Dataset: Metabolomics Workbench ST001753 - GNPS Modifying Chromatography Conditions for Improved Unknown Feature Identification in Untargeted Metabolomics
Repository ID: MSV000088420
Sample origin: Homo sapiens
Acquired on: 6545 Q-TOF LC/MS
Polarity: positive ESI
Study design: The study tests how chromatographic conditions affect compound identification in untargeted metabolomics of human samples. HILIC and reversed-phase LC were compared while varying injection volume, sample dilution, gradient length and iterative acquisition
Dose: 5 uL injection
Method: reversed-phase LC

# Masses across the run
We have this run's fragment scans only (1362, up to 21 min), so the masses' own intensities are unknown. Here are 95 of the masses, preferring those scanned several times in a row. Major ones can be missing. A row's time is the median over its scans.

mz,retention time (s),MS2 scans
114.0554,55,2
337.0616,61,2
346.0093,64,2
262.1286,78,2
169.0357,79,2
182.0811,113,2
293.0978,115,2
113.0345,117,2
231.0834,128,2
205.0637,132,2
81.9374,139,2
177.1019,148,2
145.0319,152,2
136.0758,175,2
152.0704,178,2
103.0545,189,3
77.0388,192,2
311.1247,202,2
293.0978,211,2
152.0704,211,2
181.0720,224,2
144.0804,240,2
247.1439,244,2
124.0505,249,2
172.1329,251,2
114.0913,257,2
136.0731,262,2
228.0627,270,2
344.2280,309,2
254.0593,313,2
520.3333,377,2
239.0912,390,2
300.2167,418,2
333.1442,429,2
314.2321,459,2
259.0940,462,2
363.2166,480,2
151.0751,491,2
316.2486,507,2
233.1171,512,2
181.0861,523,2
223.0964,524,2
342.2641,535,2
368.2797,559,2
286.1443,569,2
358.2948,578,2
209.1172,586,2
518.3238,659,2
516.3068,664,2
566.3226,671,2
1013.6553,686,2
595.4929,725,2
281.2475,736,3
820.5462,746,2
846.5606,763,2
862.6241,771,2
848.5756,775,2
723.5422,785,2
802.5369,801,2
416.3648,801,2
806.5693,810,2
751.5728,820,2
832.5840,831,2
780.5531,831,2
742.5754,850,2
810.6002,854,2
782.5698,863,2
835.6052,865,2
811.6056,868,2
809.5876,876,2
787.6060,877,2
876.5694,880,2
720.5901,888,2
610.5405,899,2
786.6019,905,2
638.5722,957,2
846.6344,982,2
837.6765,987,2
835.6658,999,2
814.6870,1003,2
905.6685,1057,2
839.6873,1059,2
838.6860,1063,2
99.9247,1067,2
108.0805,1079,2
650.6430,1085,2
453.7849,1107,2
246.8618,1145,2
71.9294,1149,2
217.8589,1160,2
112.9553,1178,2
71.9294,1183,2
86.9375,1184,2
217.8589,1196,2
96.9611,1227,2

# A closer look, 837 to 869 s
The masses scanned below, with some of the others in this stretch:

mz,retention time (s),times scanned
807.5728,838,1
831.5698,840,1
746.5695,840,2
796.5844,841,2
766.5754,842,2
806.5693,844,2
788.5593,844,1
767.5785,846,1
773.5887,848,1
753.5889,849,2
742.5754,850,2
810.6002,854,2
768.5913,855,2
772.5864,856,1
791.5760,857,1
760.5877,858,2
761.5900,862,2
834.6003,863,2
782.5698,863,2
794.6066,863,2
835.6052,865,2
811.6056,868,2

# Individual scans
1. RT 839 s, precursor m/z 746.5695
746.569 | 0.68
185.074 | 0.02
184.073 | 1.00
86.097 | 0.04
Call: Ion C41H81NO8P+, likely [M+H]+ of C41H80NO8P; structure open. Estimated probability 0.94.
Peaks:
  184.073 C5H15NO4P+
  746.569 C41H81NO8P+ precursor

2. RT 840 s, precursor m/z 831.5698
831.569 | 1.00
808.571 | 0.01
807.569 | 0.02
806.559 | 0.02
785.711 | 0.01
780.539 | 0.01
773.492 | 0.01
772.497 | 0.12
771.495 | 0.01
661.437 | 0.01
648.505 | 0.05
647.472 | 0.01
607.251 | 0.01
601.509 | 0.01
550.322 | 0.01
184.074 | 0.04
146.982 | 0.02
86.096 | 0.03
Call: Mass differences fit C3H9N to 772.497. Low-mass fragments fit 86.096 C5H12N+. No confident formula. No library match.

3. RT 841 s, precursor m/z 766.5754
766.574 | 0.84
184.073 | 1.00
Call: Ion formula C44H81NO7P+; adduct and structure open. Estimated probability 0.99.
Peaks:
  184.073 C5H15NO4P+
  766.574 C44H81NO7P+ precursor

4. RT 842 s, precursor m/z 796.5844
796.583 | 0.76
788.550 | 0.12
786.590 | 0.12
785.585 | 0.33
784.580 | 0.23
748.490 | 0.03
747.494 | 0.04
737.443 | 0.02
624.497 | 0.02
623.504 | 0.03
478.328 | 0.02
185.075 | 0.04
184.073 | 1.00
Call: The ion is best explained as C45H83NO8P+.
Peaks:
  184.073 C5H15NO4P+
  796.583 C45H83NO8P+ precursor

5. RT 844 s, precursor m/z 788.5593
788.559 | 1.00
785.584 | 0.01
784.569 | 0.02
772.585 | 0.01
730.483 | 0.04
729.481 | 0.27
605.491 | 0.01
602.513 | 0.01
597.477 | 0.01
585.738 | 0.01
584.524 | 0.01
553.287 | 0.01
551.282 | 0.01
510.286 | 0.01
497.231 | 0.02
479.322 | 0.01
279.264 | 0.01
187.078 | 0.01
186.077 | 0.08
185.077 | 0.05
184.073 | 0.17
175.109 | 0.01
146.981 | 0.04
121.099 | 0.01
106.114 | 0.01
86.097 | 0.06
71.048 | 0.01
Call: Likely the lipid PC O-36:5 (C44H80NO7P, [M+Na]+). Estimated probability 0.84.
Peaks:
  86.097 C5H12N+
  146.981 C2H5NaO4P+
  729.481 C41H71NaO7P+ (C3H9N lost)
  788.559 C44H80NNaO7P+ precursor

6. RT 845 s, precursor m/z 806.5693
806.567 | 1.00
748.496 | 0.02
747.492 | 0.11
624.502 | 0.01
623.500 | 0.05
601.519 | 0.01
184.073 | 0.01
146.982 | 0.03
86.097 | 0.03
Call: Likely the lipid PC 36:3 (C44H82NO8P, [M+Na]+). Estimated probability 0.84.
Peaks:
  86.097 C5H12N+
  146.982 C2H5NaO4P+
  601.519 C39H69O4+
  747.492 C41H73NaO8P+ (C3H9N lost)
  806.567 C44H82NNaO8P+ precursor

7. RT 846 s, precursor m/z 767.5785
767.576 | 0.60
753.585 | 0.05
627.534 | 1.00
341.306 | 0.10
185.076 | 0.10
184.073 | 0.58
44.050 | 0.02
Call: Ion formula C44H81NO7P+; adduct and structure open. What was isolated is the M+1 isotope of that ion. Estimated probability 0.97.

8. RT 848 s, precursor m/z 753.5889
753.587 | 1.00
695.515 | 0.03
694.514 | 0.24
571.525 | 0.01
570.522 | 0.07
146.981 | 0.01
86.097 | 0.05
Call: [M+Na]+ of SM 36:1;O2, C41H83N2O6P. Estimated probability 0.96.
Peaks:
  86.097 C5H12N+
  146.981 C2H5NaO4P+
  694.514 C38H74NNaO6P+ (C3H9N lost)
  753.587 C41H83N2NaO6P+ precursor

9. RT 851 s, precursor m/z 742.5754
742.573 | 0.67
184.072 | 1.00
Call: [M+H]+ of PC O-34:3, C42H80NO7P (rule-based lipid annotation).
Peaks:
  184.072 C5H15NO4P+
  742.573 C42H81NO7P+ precursor

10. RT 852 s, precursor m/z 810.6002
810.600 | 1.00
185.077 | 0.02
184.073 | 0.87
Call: [M+H]+ of PC 38:4, C46H84NO8P. Estimated probability 0.98.
Peaks:
  184.073 C5H15NO4P+
  810.600 C46H85NO8P+ precursor

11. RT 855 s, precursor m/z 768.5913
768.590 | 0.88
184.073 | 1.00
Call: [M+H]+ of PC O-36:4, C44H82NO7P. Estimated probability 0.93.
Peaks:
  184.073 C5H15NO4P+
  768.590 C44H83NO7P+ precursor

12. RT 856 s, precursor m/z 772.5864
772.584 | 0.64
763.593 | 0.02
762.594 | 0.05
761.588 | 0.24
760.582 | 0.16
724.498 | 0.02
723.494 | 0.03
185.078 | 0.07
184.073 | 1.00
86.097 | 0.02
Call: Ion formula C43H83NO8P+; adduct and structure open. Estimated probability 1.00.
Peaks:
  184.073 C5H15NO4P+
  772.584 C43H83NO8P+ precursor

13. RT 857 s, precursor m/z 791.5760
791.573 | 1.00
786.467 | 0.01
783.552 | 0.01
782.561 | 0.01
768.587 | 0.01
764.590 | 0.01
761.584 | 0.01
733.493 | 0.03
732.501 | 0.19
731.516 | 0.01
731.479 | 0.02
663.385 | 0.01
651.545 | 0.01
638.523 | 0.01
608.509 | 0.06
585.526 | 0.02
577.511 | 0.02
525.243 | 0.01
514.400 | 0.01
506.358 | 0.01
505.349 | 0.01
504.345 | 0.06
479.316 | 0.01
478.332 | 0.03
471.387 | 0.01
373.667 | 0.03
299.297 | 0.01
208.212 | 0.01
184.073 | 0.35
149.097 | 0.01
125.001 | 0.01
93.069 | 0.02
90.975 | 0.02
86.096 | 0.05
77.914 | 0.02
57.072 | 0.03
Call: Mass differences fit C3H9N to 732.501. Low-mass fragments fit 93.069 C7H9+, 86.096 C5H12N+. No confident formula. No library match.

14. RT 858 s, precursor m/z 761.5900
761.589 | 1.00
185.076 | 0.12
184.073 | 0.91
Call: Likely the lipid PC 34:1 (C42H82NO8P, [M+H]+). What was isolated is the M+1 isotope of that ion. Estimated probability 0.73.

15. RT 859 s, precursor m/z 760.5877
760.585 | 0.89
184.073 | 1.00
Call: Ion C42H83NO8P+, likely [M+H]+ of C42H82NO8P; structure open. Estimated probability 0.78.
Peaks:
  184.073 C5H15NO4P+
  760.585 C42H83NO8P+ precursor

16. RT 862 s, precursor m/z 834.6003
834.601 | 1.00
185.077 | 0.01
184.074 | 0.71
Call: [M+H]+ of PC 40:6, C48H84NO8P. Estimated probability 0.98.
Peaks:
  184.074 C5H15NO4P+
  834.601 C48H85NO8P+ precursor

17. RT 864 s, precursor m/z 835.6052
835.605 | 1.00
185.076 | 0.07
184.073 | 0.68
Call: Likely the lipid PC 40:6 (C48H84NO8P, [M+H]+). What was isolated is the M+1 isotope of that ion. Estimated probability 0.89.

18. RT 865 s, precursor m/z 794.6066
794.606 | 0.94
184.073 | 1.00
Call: ether phosphatidylcholine; PC O-38:5; C46H84NO7P; [M+H]+. Only the total of carbons and double bonds is known.
Peaks:
  184.073 C5H15NO4P+
  794.606 C46H85NO7P+ precursor

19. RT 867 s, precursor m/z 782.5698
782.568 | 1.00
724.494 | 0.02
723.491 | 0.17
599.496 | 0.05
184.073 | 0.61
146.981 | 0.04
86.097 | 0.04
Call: Appears at about the same time as scan 15, and together they fit one molecule, C42H82NO8P, as [M+H]+ there and [M+Na]+ here. The ion is then C42H82NNaO8P+.
Peaks:
  86.097 C5H12N+
  146.981 C2H5NaO4P+
  723.491 C39H73NaO8P+ (C3H9N lost)
  782.568 C42H82NNaO8P+ precursor

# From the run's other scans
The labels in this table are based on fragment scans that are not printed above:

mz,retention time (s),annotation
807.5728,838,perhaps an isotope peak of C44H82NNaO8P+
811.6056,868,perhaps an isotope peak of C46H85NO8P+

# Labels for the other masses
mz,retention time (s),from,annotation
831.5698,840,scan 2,not assigned
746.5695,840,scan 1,probably C41H80NO8P [M+H]+
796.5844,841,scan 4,C45H83NO8P+
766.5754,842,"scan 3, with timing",probably [M+H]+ of the molecule that gives 788.5593 (likely PC O-36:5)
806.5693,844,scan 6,"likely PC 36:3, C44H82NO8P [M+Na]+"
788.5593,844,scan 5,"likely PC O-36:5, C44H80NO7P [M+Na]+"
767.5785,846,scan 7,perhaps an isotope peak of C44H81NO7P+
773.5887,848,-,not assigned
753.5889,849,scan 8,"SM 36:1;O2, C41H83N2O6P [M+Na]+"
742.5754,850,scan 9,"PC O-34:3, C42H80NO7P [M+H]+"
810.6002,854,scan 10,"PC 38:4, C46H84NO8P [M+H]+"
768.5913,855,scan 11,"PC O-36:4, C44H82NO7P [M+H]+"
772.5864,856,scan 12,C43H83NO8P+
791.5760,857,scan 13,not assigned
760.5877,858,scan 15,probably C42H82NO8P [M+H]+
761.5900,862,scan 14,perhaps an isotope peak of C42H83NO8P+
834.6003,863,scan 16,"PC 40:6, C48H84NO8P [M+H]+"
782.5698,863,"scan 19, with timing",probably [M+Na]+ of the molecule that gives 760.5877 (C42H82NO8P)
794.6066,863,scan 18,"PC O-38:5, C46H84NO7P [M+H]+"
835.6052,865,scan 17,perhaps an isotope peak of C48H85NO8P+

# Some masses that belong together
- At 844 s, 2 masses probably come from one molecule, likely PC O-36:5 (C44H80NO7P): 788.5593 [M+Na]+ and 766.5754 [M+H]+.
- At 858 s, 2 masses probably come from one molecule, C42H82NO8P: 760.5877 [M+H]+ and 782.5698 [M+Na]+.